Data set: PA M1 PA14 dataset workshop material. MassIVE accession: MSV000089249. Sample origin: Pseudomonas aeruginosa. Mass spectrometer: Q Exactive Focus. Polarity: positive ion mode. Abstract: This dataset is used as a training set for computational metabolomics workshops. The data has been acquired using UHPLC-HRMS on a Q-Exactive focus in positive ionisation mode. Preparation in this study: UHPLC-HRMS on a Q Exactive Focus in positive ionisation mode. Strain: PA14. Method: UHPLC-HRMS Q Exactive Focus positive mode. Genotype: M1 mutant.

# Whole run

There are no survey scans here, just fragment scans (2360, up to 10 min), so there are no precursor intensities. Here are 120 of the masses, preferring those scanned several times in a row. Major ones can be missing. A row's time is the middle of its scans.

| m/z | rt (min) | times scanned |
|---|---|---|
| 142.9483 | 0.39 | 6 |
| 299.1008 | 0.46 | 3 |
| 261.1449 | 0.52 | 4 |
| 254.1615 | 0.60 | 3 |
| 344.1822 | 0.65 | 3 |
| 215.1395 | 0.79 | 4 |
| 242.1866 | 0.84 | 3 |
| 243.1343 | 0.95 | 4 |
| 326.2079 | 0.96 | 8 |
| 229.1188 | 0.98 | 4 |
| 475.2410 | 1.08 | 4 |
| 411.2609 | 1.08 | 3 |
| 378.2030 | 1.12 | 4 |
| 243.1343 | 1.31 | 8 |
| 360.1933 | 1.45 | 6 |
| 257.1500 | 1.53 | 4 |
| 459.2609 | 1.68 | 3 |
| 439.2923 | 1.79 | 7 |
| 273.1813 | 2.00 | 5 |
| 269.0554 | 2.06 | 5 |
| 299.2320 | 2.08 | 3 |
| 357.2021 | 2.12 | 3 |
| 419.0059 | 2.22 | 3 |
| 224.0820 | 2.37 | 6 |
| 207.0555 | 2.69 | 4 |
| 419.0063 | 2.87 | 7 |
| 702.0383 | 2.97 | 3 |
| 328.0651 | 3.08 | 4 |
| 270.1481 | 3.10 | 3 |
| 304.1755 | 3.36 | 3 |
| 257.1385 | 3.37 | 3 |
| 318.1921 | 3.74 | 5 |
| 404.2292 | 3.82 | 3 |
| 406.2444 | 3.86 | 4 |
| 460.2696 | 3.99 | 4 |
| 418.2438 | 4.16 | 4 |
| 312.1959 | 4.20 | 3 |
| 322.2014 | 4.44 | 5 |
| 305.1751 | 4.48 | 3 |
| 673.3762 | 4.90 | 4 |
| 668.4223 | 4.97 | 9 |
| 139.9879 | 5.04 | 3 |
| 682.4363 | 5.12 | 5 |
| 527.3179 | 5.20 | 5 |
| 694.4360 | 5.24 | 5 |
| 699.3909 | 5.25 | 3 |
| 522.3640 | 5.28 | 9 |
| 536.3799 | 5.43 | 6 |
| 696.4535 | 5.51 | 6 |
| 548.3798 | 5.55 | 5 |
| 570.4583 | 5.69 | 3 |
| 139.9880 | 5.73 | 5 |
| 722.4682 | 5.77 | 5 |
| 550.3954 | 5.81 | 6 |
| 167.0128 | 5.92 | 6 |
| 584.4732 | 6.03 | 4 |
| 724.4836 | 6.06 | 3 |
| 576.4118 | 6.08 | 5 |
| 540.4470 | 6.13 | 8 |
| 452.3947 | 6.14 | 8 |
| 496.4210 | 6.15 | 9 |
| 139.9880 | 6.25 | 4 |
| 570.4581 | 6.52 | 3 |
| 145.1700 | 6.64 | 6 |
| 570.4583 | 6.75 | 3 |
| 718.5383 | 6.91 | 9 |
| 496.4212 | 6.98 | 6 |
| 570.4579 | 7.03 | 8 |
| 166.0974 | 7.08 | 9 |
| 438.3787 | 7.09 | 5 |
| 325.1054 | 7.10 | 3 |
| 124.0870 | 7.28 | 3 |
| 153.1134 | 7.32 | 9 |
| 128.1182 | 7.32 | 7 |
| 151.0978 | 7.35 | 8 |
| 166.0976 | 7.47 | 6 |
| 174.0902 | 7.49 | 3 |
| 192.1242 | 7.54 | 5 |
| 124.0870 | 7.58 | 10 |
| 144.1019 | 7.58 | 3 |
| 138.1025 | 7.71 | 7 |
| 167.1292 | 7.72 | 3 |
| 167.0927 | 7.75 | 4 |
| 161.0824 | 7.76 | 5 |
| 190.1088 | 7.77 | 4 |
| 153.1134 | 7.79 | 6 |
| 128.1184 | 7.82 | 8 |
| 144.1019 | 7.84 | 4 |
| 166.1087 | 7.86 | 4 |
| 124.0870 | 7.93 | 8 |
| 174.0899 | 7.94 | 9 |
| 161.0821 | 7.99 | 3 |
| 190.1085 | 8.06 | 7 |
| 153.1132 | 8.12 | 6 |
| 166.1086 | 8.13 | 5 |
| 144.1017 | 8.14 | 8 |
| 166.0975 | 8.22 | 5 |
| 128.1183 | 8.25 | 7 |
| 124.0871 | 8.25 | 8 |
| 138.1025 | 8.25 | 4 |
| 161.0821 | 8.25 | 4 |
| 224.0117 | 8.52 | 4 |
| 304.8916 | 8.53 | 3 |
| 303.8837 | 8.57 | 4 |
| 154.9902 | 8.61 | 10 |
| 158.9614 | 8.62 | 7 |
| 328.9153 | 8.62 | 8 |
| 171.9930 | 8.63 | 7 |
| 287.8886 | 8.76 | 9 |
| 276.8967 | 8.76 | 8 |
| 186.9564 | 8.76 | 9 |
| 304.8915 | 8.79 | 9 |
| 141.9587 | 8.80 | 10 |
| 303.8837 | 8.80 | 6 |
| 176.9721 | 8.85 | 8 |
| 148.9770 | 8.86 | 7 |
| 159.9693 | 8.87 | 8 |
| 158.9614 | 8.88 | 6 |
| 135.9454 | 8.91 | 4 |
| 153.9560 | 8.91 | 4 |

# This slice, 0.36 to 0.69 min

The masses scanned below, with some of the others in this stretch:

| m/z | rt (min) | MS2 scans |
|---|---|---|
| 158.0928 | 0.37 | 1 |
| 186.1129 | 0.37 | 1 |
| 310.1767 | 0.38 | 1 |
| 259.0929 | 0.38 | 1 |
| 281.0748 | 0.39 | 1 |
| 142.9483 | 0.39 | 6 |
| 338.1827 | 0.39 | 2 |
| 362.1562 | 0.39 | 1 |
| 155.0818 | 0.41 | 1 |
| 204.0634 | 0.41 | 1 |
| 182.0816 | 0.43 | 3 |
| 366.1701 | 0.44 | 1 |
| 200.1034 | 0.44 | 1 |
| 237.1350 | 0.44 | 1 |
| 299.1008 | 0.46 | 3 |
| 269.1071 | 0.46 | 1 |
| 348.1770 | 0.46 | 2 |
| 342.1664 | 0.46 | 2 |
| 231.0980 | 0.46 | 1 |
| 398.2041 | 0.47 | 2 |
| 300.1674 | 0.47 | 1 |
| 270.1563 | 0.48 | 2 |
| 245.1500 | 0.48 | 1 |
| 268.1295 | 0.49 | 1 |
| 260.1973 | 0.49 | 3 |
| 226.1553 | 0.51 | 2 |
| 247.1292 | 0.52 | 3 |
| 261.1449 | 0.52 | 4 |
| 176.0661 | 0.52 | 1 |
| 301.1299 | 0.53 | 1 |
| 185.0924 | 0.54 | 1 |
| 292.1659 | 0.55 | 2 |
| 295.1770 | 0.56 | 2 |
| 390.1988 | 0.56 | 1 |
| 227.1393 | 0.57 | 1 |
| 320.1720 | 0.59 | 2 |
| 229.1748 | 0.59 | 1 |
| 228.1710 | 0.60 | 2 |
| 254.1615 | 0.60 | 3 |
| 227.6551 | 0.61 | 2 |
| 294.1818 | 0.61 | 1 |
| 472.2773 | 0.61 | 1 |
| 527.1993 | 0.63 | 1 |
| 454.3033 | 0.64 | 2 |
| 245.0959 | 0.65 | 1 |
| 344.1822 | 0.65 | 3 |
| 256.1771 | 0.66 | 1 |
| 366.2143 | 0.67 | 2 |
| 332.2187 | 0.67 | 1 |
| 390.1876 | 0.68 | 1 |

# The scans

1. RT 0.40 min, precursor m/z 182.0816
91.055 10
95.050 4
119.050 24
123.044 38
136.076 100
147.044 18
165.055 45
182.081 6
The precursor loses H3N (ammonia) to 165.055, CH2O2 (formic acid (or H2O + CO)) to 136.076. Characteristic ions: 136.076 tyrosine immonium. Tyrosine, C9H11NO3, [M+H]+, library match (level 2). SMILES NC(Cc1ccc(O)cc1)C(=O)O

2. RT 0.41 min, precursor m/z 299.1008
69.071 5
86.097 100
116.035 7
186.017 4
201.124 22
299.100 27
Fragments: 201.124 C9H17N2O3+, 116.035 C4H6NO3+, 86.097 C5H12N+. C9H20N2O7P+; most likely C9H19N2O7P as [M+H]+. No structure assigned. Estimated probability 0.98. Likely class: Carboxylic acids and derivatives.
Candidates for C9H19N2O7P [M+H]+, with the chance of each:
- 0.19 CCC(C)C(N)C(=O)NC(COP(=O)(O)O)C(=O)O (in silico)
- 0.04 CC(C)CC(N)C(=O)NC(COP(=O)(O)O)C(=O)O (in silico)
- 0.77 other

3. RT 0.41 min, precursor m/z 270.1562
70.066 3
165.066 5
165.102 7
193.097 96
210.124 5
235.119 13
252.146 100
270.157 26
Fragment formulas: 252.146 C11H18N5O2+, 235.119 C11H15N4O2+, 210.124 C10H16N3O2+, 193.097 C10H13N2O2+, 165.102 C9H13N2O+, 165.066 C8H9N2O2+. C11H20N5O3+; most likely C11H19N5O3 as [M+H]+. No structure assigned. Estimated probability 0.92.
Candidates for C11H19N5O3 [M+H]+, with the chance of each:
- 0.16 N=C(N)NCCCC1NC(=O)C2(O)CCCN2C1=O (in silico)
- 0.03 N=C(N)NCCCC1(O)NC(=O)C2CCCN2C1=O (in silico)
- 0.81 other

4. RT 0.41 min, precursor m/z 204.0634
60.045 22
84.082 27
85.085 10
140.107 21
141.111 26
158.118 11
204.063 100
Comes out with scan 1, and together they fit one molecule, C9H11NO3, as [M+H]+ there and [M+Na]+ here. The ion is then C9H11NNaO3+.

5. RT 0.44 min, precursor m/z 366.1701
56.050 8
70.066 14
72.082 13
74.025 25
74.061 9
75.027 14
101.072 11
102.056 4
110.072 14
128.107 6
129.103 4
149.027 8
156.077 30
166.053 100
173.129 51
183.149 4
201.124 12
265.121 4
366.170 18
Fragment formulas: 173.129 C8H17N2O2+, 166.053 C5H12NO3S+, 156.077 C6H10N3O2+, 74.025 C2H4NO2+. C14H28N3O6S+; most likely C14H27N3O6S as [M+H]+. No structure assigned. Estimated probability 0.99. Likely class: Polypeptides.
Candidates for C14H27N3O6S [M+H]+, with the chance of each:
- 0.18 CC(C)C(NC(=O)C(N)C(C)O)C(=O)NC(CCS(C)=O)C(=O)O (in silico)
- 0.82 other

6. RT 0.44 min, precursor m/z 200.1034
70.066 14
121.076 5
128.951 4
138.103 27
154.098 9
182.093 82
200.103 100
Fragment formulas: 182.093 C8H12N3O2+, 138.103 C7H12N3+, 70.066 C4H8N+. C8H14N3O3+; most likely C8H13N3O3 as [M+H]+. No structure assigned. Estimated probability 0.73. Likely class: Carboxylic acids and derivatives.

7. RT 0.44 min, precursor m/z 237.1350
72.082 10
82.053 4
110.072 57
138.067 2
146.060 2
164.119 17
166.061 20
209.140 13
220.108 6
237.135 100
Neutral losses: CO to 209.140. Ion formula C11H17N4O2+; adduct and structure open. Estimated probability 0.98. Likely class: Carboxylic acids and derivatives. This scan alone may not settle the call.

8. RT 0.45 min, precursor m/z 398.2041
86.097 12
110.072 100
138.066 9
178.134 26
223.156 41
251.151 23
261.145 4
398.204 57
Assigned product ions: 178.134 C10H16N3+, 138.066 C6H8N3O+, 110.072 C5H8N3+, 86.097 C5H12N+. Tentatively CCC(C)C(NC(=O)C(N)Cc1cnc[nH]1)C(=O)NC(CCC(=O)O)C(=O)O or a related isomer (C17H27N5O6, [M+H]+). Estimated probability 0.52. Likely class: Polypeptides.
Candidates for C17H27N5O6 [M+H]+, with the chance of each:
- 0.40 CCC(C)C(NC(=O)C(N)Cc1cnc[nH]1)C(=O)NC(CCC(=O)O)C(=O)O
- 0.08 CC(C)CC(NC(=O)C(N)Cc1cnc[nH]1)C(=O)NC(CCC(=O)O)C(=O)O
- 0.52 other

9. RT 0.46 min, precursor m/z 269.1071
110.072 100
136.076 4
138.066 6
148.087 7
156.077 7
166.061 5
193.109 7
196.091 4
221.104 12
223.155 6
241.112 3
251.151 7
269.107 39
Assigned ions: 221.104 C10H13N4O2+, 193.109 C9H13N4O+, 148.087 C8H10N3+, 110.072 C5H8N3+. C11H17N4O2S+; most likely C11H16N4O2S as [M+H]+. No structure assigned. Estimated probability 0.92. Likely class: Carboxylic acids and derivatives.
Candidates for C11H16N4O2S [M+H]+, with the chance of each:
- 0.17 CSCCC1NC(=O)C(Cc2cnc[nH]2)NC1=O (in silico)
- 0.83 other

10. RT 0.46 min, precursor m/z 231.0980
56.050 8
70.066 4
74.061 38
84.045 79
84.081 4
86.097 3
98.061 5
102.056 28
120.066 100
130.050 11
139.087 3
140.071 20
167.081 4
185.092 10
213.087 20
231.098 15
Neutral losses: H2O to 213.087, C5H7NO3 to 102.056. Peaks explained: 120.066 C4H10NO3+, 84.045 C4H6NO+. Ion formula C9H15N2O5+; adduct and structure open. Estimated probability 1.00. Likely class: Carboxylic acids and derivatives.
Candidates, with the chance of each:
- 0.25 CC(O)C(NC(=O)C1CCC(=O)N1)C(=O)O as [M+H]+
- 0.20 Glu-Thr, CC(O)C(NC(=O)C(N)CCC(=O)O)C(=O)O as [M+H-H2O]+
- 0.04 gamma-glutamylthreonine, CC(O)C(NC(=O)CCC(N)C(=O)O)C(=O)O as [M+H-H2O]+
- 0.51 other

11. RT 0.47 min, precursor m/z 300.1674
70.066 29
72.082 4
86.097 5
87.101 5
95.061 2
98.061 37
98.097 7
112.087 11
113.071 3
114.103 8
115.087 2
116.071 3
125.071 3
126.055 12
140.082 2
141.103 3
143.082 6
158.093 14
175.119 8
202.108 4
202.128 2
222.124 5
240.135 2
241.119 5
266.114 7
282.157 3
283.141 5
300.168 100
Neutral losses: NH3 to 283.141. Assigned ions: 158.093 C6H12N3O2+, 98.061 C5H8NO+, 70.066 C4H8N+. C12H22N5O4+; most likely C12H21N5O4 as [M+H]+. No structure assigned. Estimated probability 0.89. Likely class: Carboxylic acids and derivatives.

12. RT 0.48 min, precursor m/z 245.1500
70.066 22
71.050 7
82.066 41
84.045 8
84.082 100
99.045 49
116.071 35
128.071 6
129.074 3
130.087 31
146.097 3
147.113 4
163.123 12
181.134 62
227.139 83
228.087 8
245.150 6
Assigned product ions: 227.139 C11H19N2O3+, 84.082 C5H10N+. C11H21N2O4+; most likely C11H20N2O4 as [M+H]+. No structure assigned. Estimated probability 0.92.
Candidates for C11H20N2O4 [M+H]+, with the chance of each:
- 0.28 2-amino-6-(4-oxopentanoylamino)hexanoic acid, CC(=O)CCC(=O)NCCCCC(N)C(=O)O
- 0.22 6-amino-2-(4-oxopentanoylamino)hexanoic acid, CC(=O)CCC(=O)NC(CCCCN)C(=O)O
- 0.50 other

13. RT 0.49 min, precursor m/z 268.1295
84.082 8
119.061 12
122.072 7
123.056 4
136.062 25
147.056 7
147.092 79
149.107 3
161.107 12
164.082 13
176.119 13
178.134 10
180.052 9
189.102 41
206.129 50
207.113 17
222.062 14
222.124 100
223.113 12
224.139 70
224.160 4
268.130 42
Assigned ions: 224.139 C11H18N3O2+, 222.124 C11H16N3O2+, 147.092 C9H11N2+. C12H18N3O4+; most likely C12H17N3O4 as [M+H]+. No structure assigned. Estimated probability 0.78.

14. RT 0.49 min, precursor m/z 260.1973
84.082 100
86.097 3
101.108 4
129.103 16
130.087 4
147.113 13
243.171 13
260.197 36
Neutral formula C12H25N3O3 ([M+H]+); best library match H-Lys-Leu-OH, SMILES CC(C)CC(NC(=O)C(N)CCCCN)C(=O)O. A positional isomer or stereoisomer could give the same spectrum. (Organic acids and derivatives / Carboxylic acids and derivatives)

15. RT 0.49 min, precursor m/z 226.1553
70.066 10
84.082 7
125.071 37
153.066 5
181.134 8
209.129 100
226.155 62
Peaks explained: 209.129 C11H17N2O2+, 125.071 C6H9N2O+, 70.066 C4H8N+. C11H20N3O2+; most likely C11H19N3O2 as [M+H]+. No structure assigned. Estimated probability 0.82. Likely class: Carboxylic acids and derivatives.

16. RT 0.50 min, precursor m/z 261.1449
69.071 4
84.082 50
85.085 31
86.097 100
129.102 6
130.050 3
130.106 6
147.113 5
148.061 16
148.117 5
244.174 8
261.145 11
Fragments: 148.061 C5H10NO4+, 129.102 C6H13N2O+, 86.097 C5H12N+, 84.082 C5H10N+. C11H21N2O5+; most likely C11H20N2O5 as [M+H]+. No structure assigned. Estimated probability 0.96.
Candidates for C11H20N2O5 [M+H]+, with the chance of each:
- 0.16 Isoleucylglutamate, CCC(C)C(N)C(=O)NC(CCC(=O)O)C(=O)O
- 0.08 Leu-Glu, CC(C)CC(N)C(=O)NC(CCC(=O)O)C(=O)O
- 0.76 other

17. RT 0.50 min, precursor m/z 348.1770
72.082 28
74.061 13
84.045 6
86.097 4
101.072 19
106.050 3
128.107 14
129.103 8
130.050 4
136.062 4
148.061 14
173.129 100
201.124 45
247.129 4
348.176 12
Peaks explained: 201.124 C9H17N2O3+, 173.129 C8H17N2O2+, 148.061 C5H10NO4+, 128.107 C7H14NO+, 101.072 C4H9N2O+, 72.082 C4H10N+. Tentatively Thr-Val-Glu, CC(C)C(NC(=O)C(N)C(C)O)C(=O)NC(CCC(=O)O)C(=O)O or a related isomer (C14H25N3O7, [M+H]+). Estimated probability 0.53.

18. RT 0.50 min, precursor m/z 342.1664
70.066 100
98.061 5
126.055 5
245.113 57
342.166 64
Fragments: 245.113 C10H17N2O5+, 126.055 C6H8NO2+, 98.061 C5H8NO+, 70.066 C4H8N+. C15H24N3O6+; most likely C15H23N3O6 as [M+H]+. No structure assigned. Estimated probability 1.00.
Candidates for C15H23N3O6 [M+H]+, with the chance of each:
- 0.46 Pro-Pro-Glu, O=C(O)CCC(NC(=O)C1CCCN1C(=O)C1CCCN1)C(=O)O
- 0.54 other

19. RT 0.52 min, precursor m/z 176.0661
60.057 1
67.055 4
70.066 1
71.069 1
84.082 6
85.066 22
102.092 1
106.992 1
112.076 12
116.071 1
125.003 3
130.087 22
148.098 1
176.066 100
Formula: undetermined. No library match.

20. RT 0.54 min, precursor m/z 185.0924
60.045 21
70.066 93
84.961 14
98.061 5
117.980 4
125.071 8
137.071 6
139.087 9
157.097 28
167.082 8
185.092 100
Neutral losses: CO to 157.097. Ion formula C8H13N2O3+; adduct and structure open. Estimated probability 0.98. Likely class: Carboxylic acids and derivatives. This scan alone may not settle the call.
Candidates for C8H12N2O3 [M+H]+, with the chance of each:
- 0.43 O=C1NC(CO)C(=O)N2CCCC12
- 0.57 other

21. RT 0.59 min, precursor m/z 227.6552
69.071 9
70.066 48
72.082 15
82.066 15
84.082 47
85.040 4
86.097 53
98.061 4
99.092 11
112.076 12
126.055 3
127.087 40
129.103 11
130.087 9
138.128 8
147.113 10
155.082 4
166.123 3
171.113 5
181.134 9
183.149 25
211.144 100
Formula: undetermined. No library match.

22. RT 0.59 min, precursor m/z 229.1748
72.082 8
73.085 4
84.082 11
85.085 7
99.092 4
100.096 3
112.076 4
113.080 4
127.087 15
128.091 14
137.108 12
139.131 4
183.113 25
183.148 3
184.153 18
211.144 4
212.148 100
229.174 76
Neutral losses: NH3 to 212.148, CH3NO to 184.153. Ion formula C11H22N3O2+; adduct and structure open. What was isolated is the M+1 isotope of that ion.

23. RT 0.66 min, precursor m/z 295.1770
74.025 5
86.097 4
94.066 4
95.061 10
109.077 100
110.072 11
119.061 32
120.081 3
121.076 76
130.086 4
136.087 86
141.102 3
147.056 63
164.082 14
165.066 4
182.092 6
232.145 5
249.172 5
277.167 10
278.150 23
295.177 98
Peaks explained: 136.087 C7H10N3+, 121.076 C7H9N2+, 109.077 C6H9N2+. C14H23N4O3+; most likely C14H22N4O3 as [M+H]+. No structure assigned. Estimated probability 0.93. Likely class: Carboxylic acids and derivatives.

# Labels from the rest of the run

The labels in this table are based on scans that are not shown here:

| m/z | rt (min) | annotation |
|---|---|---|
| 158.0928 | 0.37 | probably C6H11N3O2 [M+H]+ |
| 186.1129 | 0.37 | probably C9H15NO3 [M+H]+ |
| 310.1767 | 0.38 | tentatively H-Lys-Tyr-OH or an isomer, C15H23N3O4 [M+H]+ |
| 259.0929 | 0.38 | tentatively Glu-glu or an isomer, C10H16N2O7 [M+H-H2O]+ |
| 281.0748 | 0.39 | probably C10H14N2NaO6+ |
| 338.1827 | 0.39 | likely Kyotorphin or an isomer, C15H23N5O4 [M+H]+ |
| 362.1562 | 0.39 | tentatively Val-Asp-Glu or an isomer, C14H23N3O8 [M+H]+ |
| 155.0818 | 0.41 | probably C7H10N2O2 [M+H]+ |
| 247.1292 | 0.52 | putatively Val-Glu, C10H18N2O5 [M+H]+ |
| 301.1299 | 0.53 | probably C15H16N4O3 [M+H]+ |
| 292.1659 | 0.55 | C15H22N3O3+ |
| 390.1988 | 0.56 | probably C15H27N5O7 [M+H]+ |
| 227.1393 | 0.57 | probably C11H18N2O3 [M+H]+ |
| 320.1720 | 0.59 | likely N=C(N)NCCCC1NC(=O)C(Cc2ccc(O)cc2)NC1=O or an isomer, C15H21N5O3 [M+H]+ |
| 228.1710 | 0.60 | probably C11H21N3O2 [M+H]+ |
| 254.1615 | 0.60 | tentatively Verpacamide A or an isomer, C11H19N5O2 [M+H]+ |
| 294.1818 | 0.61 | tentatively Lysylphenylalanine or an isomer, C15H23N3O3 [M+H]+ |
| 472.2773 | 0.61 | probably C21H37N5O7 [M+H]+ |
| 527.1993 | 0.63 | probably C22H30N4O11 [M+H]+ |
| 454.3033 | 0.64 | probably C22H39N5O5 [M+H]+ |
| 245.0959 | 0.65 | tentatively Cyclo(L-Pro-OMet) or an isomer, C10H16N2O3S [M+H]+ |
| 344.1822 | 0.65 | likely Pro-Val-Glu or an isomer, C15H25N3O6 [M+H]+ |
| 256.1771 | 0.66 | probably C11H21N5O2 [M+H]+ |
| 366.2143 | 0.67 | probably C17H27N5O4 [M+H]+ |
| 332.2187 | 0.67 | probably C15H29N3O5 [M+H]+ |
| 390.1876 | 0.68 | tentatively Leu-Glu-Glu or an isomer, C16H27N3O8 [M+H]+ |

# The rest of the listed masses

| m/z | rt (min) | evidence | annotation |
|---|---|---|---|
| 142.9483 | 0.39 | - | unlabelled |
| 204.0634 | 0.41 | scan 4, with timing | probably [M+Na]+ of the molecule that gives 182.0816 (putatively Tyrosine) |
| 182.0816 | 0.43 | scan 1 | putatively Tyrosine, C9H11NO3 [M+H]+ |
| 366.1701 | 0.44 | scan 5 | probably C14H27N3O6S [M+H]+ |
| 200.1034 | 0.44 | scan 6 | probably C8H13N3O3 [M+H]+ |
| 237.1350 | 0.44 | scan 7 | probably C11H17N4O2+ |
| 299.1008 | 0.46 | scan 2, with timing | probably C9H19N2O7P [M+H]+, though it may just be [M+K]+ of the molecule that gives 261.1449 (C11H20N2O5) |
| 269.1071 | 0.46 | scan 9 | probably C11H16N4O2S [M+H]+ |
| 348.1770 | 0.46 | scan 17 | tentatively Thr-Val-Glu or an isomer, C14H25N3O7 [M+H]+ |
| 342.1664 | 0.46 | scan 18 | probably C15H23N3O6 [M+H]+ |
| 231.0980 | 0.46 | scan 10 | C9H15N2O5+ |
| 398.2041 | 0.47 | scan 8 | tentatively CCC(C)C(NC(=O)C(N)Cc1cnc[nH]1)C(=O)NC(CCC(=O)O)C(=O)O or an isomer, C17H27N5O6 [M+H]+ |
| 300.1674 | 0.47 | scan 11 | probably C12H21N5O4 [M+H]+ |
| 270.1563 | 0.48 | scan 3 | probably C11H19N5O3 [M+H]+ |
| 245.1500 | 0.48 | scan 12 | probably C11H20N2O4 [M+H]+ |
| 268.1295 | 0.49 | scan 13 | probably C12H17N3O4 [M+H]+ |
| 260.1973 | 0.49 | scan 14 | putatively H-Lys-Leu-OH or an isomer, C12H25N3O3 [M+H]+ |
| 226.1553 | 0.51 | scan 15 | probably C11H19N3O2 [M+H]+ |
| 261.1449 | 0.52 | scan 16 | probably C11H20N2O5 [M+H]+ |
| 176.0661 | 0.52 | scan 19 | unlabelled |
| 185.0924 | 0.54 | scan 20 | probably C8H13N2O3+ |
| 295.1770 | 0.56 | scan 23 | probably C14H22N4O3 [M+H]+ |
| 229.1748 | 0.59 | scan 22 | perhaps an isotope peak of C11H22N3O2+ |
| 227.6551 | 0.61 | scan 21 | unlabelled |

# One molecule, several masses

- At 0.43 min, 2 masses probably come from one molecule, putatively Tyrosine (C9H11NO3): 182.0816 [M+H]+ and 204.0634 [M+Na]+.